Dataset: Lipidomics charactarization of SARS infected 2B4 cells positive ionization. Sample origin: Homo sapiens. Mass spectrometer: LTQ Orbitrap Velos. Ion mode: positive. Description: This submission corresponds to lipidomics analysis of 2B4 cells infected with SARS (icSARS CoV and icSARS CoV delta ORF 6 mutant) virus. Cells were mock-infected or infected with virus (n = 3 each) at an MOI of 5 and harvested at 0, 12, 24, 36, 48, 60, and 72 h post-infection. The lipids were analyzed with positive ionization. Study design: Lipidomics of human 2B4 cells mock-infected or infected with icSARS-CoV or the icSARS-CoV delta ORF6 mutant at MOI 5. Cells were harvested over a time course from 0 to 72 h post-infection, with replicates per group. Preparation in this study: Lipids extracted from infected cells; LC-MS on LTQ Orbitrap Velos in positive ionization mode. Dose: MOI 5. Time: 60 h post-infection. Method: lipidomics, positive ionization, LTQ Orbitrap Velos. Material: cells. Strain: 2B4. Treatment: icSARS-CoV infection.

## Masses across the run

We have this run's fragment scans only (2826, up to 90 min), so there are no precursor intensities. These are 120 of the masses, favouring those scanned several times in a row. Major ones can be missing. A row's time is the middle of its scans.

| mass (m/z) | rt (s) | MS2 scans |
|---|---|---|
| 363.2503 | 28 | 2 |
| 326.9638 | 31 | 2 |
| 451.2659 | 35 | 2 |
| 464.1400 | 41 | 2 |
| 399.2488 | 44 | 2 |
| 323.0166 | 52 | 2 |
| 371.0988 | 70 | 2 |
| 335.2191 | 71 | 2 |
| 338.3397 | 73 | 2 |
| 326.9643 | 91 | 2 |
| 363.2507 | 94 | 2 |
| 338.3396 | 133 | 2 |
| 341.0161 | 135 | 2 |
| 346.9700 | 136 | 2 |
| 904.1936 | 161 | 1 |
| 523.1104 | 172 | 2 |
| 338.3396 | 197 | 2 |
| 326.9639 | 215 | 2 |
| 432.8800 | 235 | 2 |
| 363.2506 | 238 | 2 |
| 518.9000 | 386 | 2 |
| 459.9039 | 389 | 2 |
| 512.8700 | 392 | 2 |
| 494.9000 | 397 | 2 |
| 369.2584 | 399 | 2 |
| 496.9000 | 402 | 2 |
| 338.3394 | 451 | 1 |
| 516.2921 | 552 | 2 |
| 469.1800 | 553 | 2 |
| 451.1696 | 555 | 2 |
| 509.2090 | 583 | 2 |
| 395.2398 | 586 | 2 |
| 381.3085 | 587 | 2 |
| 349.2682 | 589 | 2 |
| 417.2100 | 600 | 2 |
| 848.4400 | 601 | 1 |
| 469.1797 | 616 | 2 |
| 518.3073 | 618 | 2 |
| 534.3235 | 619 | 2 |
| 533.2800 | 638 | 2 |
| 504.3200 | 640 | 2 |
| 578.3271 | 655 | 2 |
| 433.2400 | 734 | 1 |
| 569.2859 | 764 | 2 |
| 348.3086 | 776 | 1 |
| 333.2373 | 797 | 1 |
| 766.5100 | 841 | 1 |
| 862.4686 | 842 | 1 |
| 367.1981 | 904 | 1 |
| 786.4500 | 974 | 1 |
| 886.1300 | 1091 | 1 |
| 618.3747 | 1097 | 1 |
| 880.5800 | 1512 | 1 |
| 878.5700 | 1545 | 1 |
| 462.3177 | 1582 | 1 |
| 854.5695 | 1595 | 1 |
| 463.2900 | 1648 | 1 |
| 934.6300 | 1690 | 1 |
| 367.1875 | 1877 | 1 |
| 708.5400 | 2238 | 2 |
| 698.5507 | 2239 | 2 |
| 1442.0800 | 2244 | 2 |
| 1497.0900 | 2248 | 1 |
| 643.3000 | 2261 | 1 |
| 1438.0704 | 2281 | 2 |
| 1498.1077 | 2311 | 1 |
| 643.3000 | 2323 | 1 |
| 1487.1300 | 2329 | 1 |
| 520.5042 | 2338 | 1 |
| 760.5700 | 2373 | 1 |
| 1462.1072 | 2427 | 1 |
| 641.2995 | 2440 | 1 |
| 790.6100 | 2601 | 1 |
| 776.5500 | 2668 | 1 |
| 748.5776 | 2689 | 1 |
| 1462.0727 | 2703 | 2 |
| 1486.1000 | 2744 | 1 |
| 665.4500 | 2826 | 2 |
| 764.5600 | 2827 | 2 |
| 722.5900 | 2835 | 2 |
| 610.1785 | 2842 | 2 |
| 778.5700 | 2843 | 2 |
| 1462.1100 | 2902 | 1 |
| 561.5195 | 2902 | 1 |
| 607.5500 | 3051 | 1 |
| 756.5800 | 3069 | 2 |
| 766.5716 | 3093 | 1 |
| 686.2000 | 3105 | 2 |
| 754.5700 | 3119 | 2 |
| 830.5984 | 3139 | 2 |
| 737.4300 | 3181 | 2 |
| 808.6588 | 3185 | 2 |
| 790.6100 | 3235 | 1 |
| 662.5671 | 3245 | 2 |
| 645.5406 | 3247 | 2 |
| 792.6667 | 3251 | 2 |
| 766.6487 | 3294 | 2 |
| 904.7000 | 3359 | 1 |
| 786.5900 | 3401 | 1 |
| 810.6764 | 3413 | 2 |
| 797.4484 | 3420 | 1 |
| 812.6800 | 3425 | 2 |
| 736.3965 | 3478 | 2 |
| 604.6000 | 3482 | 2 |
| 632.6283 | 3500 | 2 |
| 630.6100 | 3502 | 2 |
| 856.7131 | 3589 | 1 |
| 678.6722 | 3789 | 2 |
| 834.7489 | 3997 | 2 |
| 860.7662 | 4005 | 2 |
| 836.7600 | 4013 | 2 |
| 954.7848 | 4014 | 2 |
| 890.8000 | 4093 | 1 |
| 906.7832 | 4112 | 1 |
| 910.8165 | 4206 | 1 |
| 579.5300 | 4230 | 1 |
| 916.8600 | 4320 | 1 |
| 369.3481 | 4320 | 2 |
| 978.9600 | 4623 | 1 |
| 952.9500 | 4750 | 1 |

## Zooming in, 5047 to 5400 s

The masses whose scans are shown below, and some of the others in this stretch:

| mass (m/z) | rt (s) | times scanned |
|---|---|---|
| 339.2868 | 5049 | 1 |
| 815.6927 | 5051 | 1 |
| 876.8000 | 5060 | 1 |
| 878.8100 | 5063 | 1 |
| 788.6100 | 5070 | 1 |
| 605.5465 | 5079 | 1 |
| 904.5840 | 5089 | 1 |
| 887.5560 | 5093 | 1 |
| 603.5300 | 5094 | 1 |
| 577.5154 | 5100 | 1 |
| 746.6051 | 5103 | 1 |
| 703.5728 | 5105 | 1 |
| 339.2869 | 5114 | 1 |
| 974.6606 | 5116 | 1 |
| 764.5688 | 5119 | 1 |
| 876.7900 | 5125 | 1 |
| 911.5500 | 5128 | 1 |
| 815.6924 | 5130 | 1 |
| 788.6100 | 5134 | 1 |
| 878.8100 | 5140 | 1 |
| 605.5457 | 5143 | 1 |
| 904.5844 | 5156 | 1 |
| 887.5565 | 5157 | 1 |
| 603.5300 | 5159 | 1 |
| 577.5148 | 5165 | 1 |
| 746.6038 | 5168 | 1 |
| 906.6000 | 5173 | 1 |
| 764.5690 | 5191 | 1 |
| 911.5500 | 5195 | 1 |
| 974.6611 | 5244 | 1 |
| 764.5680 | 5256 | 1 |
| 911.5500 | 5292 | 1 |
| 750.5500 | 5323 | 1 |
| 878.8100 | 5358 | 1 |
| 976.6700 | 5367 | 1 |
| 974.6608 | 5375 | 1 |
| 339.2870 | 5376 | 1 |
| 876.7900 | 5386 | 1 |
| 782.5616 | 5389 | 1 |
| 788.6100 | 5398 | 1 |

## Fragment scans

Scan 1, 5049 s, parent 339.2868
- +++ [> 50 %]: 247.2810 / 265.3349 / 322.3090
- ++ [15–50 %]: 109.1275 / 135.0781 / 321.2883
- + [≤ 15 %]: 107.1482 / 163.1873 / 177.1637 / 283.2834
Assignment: The ion is C21H39O3+. A better scan would help confirm this. Much of the strong signal is not assigned to this ion.

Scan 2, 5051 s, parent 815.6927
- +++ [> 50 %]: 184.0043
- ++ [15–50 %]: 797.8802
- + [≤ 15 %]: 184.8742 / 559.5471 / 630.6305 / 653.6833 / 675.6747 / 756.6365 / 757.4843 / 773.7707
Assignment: Tentative composition C47H96N2O6P+. A better scan would help confirm this.

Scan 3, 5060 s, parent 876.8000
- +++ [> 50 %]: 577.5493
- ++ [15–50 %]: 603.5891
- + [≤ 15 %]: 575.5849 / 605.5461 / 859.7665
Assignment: Tentative composition C55H106NO6+. Confidence 0.82.

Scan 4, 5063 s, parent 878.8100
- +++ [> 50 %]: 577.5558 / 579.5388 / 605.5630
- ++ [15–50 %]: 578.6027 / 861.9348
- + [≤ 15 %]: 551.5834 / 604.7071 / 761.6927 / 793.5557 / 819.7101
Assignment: Tentative composition C55H108NO6+.

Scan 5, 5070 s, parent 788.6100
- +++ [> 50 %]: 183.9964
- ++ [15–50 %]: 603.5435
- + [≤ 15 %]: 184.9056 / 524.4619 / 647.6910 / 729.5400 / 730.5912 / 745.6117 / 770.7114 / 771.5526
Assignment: Tentative composition C44H87NO8P+. A better scan would help confirm this.

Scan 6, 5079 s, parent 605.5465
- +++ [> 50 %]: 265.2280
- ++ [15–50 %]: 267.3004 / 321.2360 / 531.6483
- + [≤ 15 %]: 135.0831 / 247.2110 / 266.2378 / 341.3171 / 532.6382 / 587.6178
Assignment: Tentative composition C39H73O4+. A better scan would help confirm this.

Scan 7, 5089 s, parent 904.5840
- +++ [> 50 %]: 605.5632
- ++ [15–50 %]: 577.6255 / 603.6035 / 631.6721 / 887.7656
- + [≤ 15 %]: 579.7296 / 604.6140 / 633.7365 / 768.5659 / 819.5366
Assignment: Tentatively the lipid PI 38:4 (C47H83O13P, [M+NH4]+). A better scan would help confirm this. Confidence 0.69.

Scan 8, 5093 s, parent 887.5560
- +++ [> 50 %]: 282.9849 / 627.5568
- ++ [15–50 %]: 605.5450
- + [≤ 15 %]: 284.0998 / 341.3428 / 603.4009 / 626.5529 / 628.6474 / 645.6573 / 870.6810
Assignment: Tentatively the lipid PI 38:4 (C47H83O13P, [M+H]+). A better scan would help confirm this. Confidence 0.69.

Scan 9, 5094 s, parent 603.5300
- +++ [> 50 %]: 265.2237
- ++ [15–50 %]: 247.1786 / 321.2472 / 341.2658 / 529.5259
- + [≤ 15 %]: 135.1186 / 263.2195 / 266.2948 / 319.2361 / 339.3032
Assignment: Losses from the precursor: C2H2O3 to 529.5259. Tentative composition C39H71O4+. A better scan would help confirm this.

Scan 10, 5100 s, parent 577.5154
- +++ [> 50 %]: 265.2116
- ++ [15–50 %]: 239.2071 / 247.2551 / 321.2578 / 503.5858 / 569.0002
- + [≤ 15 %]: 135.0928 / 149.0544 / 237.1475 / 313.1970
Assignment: The ion is C37H69O4+. A better scan would help confirm this.

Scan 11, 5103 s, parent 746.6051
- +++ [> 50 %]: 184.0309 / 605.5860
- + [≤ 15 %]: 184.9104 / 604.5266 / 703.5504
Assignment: Losses from the precursor: C2H8NO4P to 605.5860. Formula candidates: C42H85NO7P+ 0.33; C49H80NO4+ 0.10.

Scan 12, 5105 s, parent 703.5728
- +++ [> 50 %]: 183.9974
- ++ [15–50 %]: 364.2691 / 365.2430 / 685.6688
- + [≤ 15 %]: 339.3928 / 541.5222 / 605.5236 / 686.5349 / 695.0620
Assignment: Formula candidates: C39H80N2O6P+ 0.08.

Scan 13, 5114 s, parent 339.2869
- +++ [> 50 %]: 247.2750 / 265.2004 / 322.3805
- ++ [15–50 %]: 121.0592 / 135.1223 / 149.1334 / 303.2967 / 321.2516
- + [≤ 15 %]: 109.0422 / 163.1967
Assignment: The ion is C21H39O3+. A better scan would help confirm this. Much of the strong signal is not assigned to this ion.

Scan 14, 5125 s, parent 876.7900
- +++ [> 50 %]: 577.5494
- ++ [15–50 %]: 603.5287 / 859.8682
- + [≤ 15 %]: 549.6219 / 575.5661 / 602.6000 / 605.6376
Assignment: Tentative composition C55H106NO6+. Confidence 0.63.

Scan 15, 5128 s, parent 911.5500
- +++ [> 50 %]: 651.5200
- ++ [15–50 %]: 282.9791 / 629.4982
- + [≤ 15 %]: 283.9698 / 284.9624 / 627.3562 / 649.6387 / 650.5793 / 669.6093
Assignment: Tentatively the lipid PI 40:6 (C49H83O13P, [M+H]+). A better scan would help confirm this. Confidence 0.67.

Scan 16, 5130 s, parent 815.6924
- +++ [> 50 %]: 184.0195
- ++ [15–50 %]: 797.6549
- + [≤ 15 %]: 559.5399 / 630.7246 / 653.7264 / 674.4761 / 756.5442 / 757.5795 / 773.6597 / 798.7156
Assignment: Tentative composition C47H96N2O6P+. A better scan would help confirm this.

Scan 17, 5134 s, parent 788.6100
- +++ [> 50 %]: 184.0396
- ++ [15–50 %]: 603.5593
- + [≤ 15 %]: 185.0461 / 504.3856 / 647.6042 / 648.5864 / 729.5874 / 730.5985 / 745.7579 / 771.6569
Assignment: Tentative composition C44H87NO8P+. A better scan would help confirm this. Confidence 0.69.

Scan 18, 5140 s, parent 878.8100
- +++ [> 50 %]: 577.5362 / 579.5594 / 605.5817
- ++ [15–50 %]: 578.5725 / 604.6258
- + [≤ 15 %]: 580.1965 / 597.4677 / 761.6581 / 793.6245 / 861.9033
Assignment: The ion is C55H108NO6+. Confidence 0.98. Likely class: Glycerolipids. A better scan would help confirm this.

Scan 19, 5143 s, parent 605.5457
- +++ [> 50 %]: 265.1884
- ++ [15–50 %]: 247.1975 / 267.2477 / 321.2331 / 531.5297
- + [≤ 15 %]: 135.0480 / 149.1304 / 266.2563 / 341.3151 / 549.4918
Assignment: Tentative composition C39H73O4+. A better scan would help confirm this.

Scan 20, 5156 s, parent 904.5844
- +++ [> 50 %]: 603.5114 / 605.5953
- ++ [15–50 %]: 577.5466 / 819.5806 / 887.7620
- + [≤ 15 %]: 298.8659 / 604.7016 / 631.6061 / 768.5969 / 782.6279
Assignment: Fragments: 768.5969 C44H82NO9+, 605.5953 C44H77+. Tentatively the lipid PI 38:4 (C47H83O13P, [M+NH4]+). Confidence 0.58.

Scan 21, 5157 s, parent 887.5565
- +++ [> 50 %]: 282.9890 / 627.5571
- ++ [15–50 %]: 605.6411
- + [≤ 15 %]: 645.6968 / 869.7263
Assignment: Likely the lipid PI 38:4 (C47H83O13P, [M+H]+). A better scan would help confirm this. Confidence 0.76.

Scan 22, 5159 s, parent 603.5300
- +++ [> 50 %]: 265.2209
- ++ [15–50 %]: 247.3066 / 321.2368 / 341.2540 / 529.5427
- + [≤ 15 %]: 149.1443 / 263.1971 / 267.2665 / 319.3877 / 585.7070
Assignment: Tentative composition C39H71O4+. A better scan would help confirm this. Much of the strong signal is not assigned to this ion.

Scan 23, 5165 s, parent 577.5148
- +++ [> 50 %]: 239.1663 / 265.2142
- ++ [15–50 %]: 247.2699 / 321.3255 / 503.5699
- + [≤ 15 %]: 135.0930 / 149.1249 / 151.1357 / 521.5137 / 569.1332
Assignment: Tentative composition C37H69O4+. A better scan would help confirm this.

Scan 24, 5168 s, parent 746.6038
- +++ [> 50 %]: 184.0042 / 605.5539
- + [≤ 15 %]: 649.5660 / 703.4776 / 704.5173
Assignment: Formula candidates: C42H85NO7P+ 0.53; C49H80NO4+ 0.08. Top candidate: [M+H]+ of C42H84NO7P.

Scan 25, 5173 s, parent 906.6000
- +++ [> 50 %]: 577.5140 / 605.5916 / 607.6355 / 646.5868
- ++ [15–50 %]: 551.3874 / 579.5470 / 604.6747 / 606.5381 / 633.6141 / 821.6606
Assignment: Tentative composition C47H89NO13P+. This ion alone may not settle the call. Confidence 0.78.

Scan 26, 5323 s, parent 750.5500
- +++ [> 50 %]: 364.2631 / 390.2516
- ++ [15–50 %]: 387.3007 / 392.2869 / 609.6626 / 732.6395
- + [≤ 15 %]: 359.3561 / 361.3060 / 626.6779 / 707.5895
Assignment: Formula candidates: C43H76NO9+ 0.16.

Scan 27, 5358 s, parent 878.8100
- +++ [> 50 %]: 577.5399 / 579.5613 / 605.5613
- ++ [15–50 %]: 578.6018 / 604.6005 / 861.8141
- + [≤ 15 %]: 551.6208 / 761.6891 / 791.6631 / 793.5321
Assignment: Tentative composition C55H108NO6+. Confidence 0.58.

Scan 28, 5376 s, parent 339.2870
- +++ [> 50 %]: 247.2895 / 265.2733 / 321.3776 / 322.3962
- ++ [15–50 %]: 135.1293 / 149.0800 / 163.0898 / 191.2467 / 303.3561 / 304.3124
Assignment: Tentative composition C21H39O3+. A better scan would help confirm this. Much of the strong signal is not assigned to this ion.

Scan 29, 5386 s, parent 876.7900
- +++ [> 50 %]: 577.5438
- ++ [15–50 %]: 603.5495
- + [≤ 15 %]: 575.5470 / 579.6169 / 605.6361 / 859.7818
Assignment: Tentative composition C55H106NO6+. Confidence 0.56.

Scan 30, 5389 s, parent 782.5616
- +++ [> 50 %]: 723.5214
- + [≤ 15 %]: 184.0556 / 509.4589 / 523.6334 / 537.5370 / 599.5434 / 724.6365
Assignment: Likely the lipid PC 34:1 (C42H82NO8P, [M+Na]+). A better scan would help confirm this. Confidence 0.90.

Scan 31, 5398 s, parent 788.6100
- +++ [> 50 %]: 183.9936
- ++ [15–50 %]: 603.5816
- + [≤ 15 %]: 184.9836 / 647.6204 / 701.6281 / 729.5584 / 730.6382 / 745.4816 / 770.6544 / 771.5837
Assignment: Tentatively the lipid PC 36:1 (C44H86NO8P, [M+H]+). A better scan would help confirm this. Confidence 0.64.

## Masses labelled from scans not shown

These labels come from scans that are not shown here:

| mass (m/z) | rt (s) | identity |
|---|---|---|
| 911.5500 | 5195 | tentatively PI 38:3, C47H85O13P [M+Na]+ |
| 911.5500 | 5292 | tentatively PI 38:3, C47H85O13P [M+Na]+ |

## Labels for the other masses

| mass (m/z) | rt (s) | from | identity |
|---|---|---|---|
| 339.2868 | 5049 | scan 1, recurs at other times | probably C21H39O3+ (the spectrum may be mixed) (perhaps background, or a peak's tail) |
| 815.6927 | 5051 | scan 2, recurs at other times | tentatively C47H96N2O6P+ (perhaps background, or a peak's tail) |
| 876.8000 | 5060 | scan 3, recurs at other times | tentatively C55H106NO6+ (perhaps background, or a peak's tail) |
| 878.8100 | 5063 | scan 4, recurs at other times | tentatively C55H108NO6+ (perhaps background, or a peak's tail) |
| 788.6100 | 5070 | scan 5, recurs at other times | tentatively C44H87NO8P+ (perhaps background, or a peak's tail) |
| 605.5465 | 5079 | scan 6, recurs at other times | tentatively C39H73O4+ (perhaps background, or a peak's tail) |
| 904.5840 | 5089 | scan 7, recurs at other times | tentatively PI 38:4, C47H83O13P [M+NH4]+ (perhaps background, or a peak's tail) |
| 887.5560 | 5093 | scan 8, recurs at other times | tentatively PI 38:4, C47H83O13P [M+H]+ (perhaps background, or a peak's tail) |
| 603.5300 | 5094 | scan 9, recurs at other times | tentatively C39H71O4+ (perhaps background, or a peak's tail) |
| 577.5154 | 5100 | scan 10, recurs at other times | probably C37H69O4+ (perhaps background, or a peak's tail) |
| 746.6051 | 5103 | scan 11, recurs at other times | unknown (perhaps background, or a peak's tail) |
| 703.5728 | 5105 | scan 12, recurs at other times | unknown (perhaps background, or a peak's tail) |
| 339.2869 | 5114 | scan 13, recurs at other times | probably C21H39O3+ (the spectrum may be mixed) (perhaps background, or a peak's tail) |
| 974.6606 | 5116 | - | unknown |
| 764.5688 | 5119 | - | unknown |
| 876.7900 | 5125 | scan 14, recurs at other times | tentatively C55H106NO6+ (perhaps background, or a peak's tail) |
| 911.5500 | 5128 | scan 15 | tentatively PI 40:6, C49H83O13P [M+H]+ |
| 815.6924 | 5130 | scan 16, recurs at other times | tentatively C47H96N2O6P+ (perhaps background, or a peak's tail) |
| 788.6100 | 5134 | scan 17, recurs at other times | tentatively C44H87NO8P+ (perhaps background, or a peak's tail) |
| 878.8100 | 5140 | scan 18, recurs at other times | probably C55H108NO6+ (perhaps background, or a peak's tail) |
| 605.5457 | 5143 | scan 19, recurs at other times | tentatively C39H73O4+ (perhaps background, or a peak's tail) |
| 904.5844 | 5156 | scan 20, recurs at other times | tentatively PI 38:4, C47H83O13P [M+NH4]+ (perhaps background, or a peak's tail) |
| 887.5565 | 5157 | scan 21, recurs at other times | likely PI 38:4, C47H83O13P [M+H]+ (perhaps background, or a peak's tail) |
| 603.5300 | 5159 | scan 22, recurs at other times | tentatively C39H71O4+ (the spectrum may be mixed) (perhaps background, or a peak's tail) |
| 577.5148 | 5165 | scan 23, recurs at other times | tentatively C37H69O4+ (perhaps background, or a peak's tail) |
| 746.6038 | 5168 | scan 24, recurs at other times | unknown (perhaps background, or a peak's tail) |
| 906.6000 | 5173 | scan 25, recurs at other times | tentatively C47H89NO13P+ (perhaps background, or a peak's tail) |
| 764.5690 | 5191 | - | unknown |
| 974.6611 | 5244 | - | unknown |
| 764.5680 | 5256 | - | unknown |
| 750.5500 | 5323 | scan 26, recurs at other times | unknown (perhaps background, or a peak's tail) |
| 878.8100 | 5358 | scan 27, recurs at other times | tentatively C55H108NO6+ (perhaps background, or a peak's tail) |
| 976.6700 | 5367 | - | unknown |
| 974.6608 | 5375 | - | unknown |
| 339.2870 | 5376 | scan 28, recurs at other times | tentatively C21H39O3+ (the spectrum may be mixed) (perhaps background, or a peak's tail) |
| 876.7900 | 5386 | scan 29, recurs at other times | tentatively C55H106NO6+ (perhaps background, or a peak's tail) |
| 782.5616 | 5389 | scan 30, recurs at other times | likely PC 34:1, C42H82NO8P [M+Na]+ (perhaps background, or a peak's tail) |
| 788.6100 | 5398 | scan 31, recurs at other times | tentatively PC 36:1, C44H86NO8P [M+H]+ (perhaps background, or a peak's tail) |